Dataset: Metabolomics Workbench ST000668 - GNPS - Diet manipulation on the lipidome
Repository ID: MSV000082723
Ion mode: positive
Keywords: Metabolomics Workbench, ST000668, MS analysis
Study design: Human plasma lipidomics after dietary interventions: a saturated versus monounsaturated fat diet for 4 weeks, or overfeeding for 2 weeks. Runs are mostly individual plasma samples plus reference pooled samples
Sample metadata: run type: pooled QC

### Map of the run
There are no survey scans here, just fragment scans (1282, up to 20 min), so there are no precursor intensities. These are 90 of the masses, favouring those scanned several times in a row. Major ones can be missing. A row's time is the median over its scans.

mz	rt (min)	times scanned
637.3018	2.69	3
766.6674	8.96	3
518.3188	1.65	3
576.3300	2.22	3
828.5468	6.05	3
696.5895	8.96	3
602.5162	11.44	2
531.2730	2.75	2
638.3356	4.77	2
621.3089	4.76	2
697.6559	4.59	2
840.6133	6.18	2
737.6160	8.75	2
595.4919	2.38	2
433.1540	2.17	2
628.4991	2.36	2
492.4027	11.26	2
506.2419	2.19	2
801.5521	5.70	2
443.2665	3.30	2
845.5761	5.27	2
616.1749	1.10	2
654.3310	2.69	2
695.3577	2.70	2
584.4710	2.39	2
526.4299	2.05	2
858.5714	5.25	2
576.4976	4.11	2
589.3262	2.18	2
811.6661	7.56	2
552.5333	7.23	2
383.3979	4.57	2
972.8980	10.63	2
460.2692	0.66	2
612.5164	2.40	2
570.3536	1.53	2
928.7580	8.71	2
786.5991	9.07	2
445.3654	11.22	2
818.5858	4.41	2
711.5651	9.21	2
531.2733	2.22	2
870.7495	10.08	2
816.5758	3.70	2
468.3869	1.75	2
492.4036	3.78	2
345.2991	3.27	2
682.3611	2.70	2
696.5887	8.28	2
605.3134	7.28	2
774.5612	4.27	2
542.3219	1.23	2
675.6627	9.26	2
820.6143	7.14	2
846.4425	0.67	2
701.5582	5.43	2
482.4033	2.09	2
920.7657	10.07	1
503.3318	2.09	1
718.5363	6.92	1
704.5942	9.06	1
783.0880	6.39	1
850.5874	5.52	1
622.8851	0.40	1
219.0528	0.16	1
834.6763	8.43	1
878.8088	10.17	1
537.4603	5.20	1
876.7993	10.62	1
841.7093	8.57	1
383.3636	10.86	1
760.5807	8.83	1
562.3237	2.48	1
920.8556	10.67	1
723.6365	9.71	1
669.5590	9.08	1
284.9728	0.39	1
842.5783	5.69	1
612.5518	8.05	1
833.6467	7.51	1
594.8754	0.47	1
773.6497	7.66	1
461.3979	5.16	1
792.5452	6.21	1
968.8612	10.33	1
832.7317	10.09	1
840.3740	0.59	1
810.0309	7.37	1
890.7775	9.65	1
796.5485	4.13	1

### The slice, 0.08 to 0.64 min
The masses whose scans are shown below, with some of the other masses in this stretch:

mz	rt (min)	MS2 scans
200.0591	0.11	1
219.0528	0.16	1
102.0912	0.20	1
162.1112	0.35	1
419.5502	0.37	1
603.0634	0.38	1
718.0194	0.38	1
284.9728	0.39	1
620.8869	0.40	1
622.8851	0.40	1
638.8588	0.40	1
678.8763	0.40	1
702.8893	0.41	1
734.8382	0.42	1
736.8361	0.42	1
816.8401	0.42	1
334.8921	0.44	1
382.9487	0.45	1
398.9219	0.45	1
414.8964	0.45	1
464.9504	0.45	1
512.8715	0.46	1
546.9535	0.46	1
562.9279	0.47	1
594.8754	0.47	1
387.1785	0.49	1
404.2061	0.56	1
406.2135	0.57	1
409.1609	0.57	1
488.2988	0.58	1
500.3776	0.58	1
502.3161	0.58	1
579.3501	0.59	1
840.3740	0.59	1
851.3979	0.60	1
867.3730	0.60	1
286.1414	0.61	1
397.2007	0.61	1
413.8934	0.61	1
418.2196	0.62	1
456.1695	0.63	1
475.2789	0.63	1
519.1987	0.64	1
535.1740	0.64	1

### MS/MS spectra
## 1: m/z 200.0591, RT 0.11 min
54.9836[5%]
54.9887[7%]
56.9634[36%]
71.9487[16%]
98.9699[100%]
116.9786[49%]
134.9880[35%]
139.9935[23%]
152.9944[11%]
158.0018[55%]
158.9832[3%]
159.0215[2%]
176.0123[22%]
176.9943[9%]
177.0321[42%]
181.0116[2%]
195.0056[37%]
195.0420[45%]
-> Reads as calcium adduct ion (CaC7H14NO3+). A better scan would help confirm this.

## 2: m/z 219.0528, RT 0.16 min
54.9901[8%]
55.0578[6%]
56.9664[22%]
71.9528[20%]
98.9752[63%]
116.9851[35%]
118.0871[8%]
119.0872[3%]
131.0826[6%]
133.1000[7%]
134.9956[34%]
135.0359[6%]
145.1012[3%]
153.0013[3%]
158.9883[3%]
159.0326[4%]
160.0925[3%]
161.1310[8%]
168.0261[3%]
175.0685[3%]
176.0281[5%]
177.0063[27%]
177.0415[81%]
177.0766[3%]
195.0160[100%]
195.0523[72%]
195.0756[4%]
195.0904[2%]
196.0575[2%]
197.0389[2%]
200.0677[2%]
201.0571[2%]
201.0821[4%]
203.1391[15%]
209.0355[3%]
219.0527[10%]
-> Neutral losses: C2H2O to 177.0415, C3H6 to 177.0063. Fragments with one fitting formula: 118.0871 C5H12NO2+.

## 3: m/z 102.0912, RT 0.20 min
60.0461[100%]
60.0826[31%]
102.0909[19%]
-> Best ion formula, uncertain: C5H12NO+. Some main peaks are unassigned, so the spectrum may be mixed.

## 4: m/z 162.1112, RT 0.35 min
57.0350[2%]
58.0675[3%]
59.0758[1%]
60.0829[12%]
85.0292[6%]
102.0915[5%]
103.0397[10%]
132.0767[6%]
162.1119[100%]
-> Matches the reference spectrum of Carnitine. Formula C7H15NO3, ion [M+H]+, structure C[N+](C)(C)CC(O)CC(=O)[O-].
Peaks:
- 85.0292 C4H5O2+ acylcarnitine marker
- 102.0915 C5H12NO+ (C2H4O2 lost)
- 103.0397 C4H7O3+ (C3H9N lost)
- 162.1119 C7H16NO3+ (precursor)

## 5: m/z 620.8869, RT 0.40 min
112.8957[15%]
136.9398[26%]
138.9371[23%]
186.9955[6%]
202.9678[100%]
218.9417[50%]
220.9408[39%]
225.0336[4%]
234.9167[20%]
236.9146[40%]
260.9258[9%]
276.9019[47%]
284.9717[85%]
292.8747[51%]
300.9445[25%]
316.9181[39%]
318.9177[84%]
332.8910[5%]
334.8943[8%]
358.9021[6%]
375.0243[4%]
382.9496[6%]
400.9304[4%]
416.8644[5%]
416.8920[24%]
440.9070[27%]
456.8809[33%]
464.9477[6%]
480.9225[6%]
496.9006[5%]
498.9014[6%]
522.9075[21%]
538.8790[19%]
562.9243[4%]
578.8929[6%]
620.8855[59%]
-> Reads as salt cluster ion (C10H18O14ClPNa5K2+).

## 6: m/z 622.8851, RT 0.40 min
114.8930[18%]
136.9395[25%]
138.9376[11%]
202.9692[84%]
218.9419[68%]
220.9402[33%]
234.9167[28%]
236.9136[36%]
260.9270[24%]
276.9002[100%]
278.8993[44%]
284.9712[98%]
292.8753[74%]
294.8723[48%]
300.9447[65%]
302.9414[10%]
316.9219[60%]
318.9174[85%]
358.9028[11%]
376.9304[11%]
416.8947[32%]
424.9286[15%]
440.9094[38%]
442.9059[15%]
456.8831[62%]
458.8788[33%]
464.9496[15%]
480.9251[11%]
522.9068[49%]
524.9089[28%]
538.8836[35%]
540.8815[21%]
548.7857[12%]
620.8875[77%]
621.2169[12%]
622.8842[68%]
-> Likely inorganic or metal-containing ion.

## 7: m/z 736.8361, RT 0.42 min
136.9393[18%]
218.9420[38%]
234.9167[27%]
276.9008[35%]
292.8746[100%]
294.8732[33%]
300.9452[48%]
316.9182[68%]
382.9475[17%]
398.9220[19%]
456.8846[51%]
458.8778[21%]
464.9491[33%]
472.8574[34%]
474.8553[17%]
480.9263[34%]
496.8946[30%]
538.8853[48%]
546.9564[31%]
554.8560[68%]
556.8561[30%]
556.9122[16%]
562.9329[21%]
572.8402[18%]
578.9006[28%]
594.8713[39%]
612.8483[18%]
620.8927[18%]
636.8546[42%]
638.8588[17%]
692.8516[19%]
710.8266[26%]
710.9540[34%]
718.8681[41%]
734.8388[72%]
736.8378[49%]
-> Neutral losses: CO2 to 692.8516, H3PO4 to 638.8588.

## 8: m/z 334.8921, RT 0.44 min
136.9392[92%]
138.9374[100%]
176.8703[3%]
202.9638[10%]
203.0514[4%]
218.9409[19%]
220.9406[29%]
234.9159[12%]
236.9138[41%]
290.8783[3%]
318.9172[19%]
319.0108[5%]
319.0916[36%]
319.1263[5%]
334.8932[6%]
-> Likely inorganic or metal-containing ion.

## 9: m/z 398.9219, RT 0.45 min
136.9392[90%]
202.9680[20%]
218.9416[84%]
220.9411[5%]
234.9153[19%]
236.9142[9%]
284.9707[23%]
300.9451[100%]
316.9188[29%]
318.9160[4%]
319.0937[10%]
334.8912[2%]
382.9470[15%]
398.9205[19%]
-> Likely inorganic or metal-containing ion.

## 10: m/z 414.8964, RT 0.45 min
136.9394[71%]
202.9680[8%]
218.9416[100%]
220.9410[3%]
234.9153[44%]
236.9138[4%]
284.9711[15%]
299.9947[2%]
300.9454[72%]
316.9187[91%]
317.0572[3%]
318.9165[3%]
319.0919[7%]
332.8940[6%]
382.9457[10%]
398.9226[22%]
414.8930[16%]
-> Likely inorganic or metal-containing ion.

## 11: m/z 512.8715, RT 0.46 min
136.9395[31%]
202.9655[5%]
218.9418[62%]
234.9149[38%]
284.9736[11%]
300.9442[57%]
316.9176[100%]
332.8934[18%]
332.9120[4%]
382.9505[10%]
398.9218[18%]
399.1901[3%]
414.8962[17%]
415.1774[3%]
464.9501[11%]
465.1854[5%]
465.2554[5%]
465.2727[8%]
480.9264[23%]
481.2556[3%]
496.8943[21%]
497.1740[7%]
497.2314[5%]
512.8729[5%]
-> Likely inorganic or metal-containing ion.

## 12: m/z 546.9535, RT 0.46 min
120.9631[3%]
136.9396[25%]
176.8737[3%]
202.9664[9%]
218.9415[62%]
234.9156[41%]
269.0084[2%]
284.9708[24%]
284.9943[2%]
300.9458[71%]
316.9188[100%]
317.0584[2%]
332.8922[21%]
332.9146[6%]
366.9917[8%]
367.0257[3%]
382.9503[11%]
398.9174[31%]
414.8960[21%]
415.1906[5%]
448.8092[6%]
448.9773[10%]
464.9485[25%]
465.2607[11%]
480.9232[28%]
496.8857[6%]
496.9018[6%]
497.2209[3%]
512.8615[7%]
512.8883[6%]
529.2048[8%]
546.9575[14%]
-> Likely inorganic or metal-containing ion.

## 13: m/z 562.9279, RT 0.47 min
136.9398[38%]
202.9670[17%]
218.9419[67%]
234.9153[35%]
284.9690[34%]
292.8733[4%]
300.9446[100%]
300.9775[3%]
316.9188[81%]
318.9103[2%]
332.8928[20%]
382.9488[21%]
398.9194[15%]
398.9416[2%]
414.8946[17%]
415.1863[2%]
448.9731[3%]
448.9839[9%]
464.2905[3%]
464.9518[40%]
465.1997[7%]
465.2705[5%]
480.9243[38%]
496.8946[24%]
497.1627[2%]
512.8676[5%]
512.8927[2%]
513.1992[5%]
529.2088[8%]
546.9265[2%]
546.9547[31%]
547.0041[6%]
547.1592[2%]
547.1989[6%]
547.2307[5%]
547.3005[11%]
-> Likely inorganic or metal-containing ion.

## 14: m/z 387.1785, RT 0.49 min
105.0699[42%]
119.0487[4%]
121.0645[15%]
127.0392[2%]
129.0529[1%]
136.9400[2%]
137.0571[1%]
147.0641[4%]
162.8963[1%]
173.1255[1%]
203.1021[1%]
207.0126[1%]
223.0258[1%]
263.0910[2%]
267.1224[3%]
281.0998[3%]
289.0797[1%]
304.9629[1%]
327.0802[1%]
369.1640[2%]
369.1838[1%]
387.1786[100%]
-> C22H27O6+; most likely C22H26O6 as [M+H]+. No structure assigned.
Peaks:
- 105.0699 C8H9+
- 119.0487 C8H7O+
- 121.0645 C8H9O+
- 147.0641 C6H11O4+
- 263.0910 C14H15O5+ (C8H12O lost)
- 267.1224 C14H19O5+ (C8H8O lost)
- 281.0998 C14H17O6+ (C8H10 lost)
- 387.1786 C22H27O6+ (precursor)
Possible structures for C22H26O6 [M+H]+ (probability):
- Cc1ccc(C2OC3COC(c4ccc(C)cc4)OC3C(C(O)CO)O2)cc1, p=0.51
- Cc1ccc(C2OCC(C3OC(c4ccc(C)cc4)OC3C(O)CO)O2)cc1, p=0.05
- Cc1ccc(C2OCC(C(O)C(O)C3COC(c4ccc(C)cc4)O3)O2)cc1, p=0.04
- other, p=0.40

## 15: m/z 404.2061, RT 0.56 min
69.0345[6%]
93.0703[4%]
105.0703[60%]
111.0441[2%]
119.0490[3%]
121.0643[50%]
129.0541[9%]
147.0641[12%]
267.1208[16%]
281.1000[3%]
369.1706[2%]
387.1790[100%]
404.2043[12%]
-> Elutes with scan 14, and together they fit one molecule, C22H26O6, as [M+H]+ there and [M+NH4]+ here. So this ion is probably C22H30NO6+.
Peaks:
- 69.0345 C4H5O+
- 105.0703 C8H9+
- 121.0643 C8H9O+
- 129.0541 C6H9O3+
- 147.0641 C6H11O4+
- 267.1208 C14H19O5+ (C8H11NO lost)
- 387.1790 C22H27O6+ (NH3 lost)
- 404.2043 C22H30NO6+ (precursor)
Possible structures for C22H26O6 [M+NH4]+ (probability):
- Cc1ccc(C2OC3COC(c4ccc(C)cc4)OC3C(C(O)CO)O2)cc1, p=0.47
- Cc1cccc(C2OC3COC(c4cccc(C)c4)OC3C(C(O)CO)O2)c1, p=0.06
- Cc1ccccc1C1OC2COC(c3ccccc3C)OC2C(C(O)CO)O1, p=0.05
- Cc1ccc(C2OCC(C3OC(c4ccc(C)cc4)OC3C(O)CO)O2)cc1, p=0.04
- other, p=0.38

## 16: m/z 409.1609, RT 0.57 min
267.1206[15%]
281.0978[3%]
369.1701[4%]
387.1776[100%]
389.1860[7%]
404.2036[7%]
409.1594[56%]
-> Elutes with scan 14, and together they fit one molecule, C22H26O6, as [M+H]+ there and [M+Na]+ here. The ion is then C22H26NaO6+.

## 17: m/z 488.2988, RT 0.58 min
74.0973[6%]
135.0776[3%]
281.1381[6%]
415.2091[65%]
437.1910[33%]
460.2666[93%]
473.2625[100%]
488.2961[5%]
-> Neutral losses: C2H4 to 460.2666. Fragments with one fitting formula: 74.0973 C4H12N+.

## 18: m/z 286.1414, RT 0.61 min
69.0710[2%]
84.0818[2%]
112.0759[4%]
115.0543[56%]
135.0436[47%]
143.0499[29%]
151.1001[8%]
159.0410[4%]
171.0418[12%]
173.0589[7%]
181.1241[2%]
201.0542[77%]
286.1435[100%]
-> C17H19NO3, seen as [M+H]+. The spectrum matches Piperine, O=C(C=CC=Cc1ccc2c(c1)OCO2)N1CCCCC1 (MSI level 2).
Peaks:
- 69.0710 C5H9+
- 84.0818 C5H10N+ tetrahydropyridinium (piperidine type)
- 112.0759 C6H10NO+ (*C(=O)N1CCCCC1)
- 115.0543 C9H7+ (C8H13NO3 lost)
- 135.0436 C8H7O2+ (C9H13NO lost)
- 143.0499 C10H7O+ (C7H13NO2 lost)
- 173.0589 C11H9O2+ (*C=CC=Cc1ccc2c(c1)OCO2)
- 201.0542 C12H9O3+ (*C(=O)C=CC=Cc1ccc2c(c1)OCO2)
- 286.1435 C17H20NO3+ (precursor)

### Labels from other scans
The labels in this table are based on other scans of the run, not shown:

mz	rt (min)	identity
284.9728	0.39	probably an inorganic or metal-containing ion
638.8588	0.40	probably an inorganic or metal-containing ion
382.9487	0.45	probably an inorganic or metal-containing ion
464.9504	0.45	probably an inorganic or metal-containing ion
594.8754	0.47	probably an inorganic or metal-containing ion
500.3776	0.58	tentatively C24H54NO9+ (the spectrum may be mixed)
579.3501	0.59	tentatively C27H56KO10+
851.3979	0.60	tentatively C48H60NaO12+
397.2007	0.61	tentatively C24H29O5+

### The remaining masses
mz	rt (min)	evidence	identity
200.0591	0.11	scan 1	probably a calcium adduct ion
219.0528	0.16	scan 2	no label
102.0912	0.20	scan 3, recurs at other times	tentatively C5H12NO+ (the spectrum may be mixed) (perhaps background, or a peak's tail)
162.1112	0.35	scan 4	putatively Carnitine, C7H15NO3 [M+H]+
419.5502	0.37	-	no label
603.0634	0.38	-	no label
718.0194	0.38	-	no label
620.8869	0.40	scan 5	probably a salt cluster ion
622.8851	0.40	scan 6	probably an inorganic or metal-containing ion
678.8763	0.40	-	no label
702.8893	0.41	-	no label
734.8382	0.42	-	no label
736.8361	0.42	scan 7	no label
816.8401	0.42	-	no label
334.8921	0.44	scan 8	probably an inorganic or metal-containing ion
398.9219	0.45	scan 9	probably an inorganic or metal-containing ion
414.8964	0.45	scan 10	probably an inorganic or metal-containing ion
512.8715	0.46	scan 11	probably an inorganic or metal-containing ion
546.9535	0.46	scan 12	probably an inorganic or metal-containing ion
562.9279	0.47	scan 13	probably an inorganic or metal-containing ion
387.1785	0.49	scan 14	probably C22H26O6 [M+H]+
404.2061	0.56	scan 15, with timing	probably [M+NH4]+ of the molecule that gives 387.1785 (C22H26O6)
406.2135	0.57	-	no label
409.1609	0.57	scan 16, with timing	probably [M+Na]+ of the molecule that gives 387.1785 (C22H26O6)
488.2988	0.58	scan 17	no label
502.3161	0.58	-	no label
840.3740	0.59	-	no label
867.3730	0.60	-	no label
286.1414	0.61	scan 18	putatively Piperine, C17H19NO3 [M+H]+
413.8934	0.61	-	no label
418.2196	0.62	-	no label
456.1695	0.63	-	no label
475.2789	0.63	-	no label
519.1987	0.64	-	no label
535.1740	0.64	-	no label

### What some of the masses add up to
- At 0.49 min, 3 masses probably come from one molecule, C22H26O6: 387.1785 [M+H]+, 409.1609 [M+Na]+ and 404.2061 [M+NH4]+.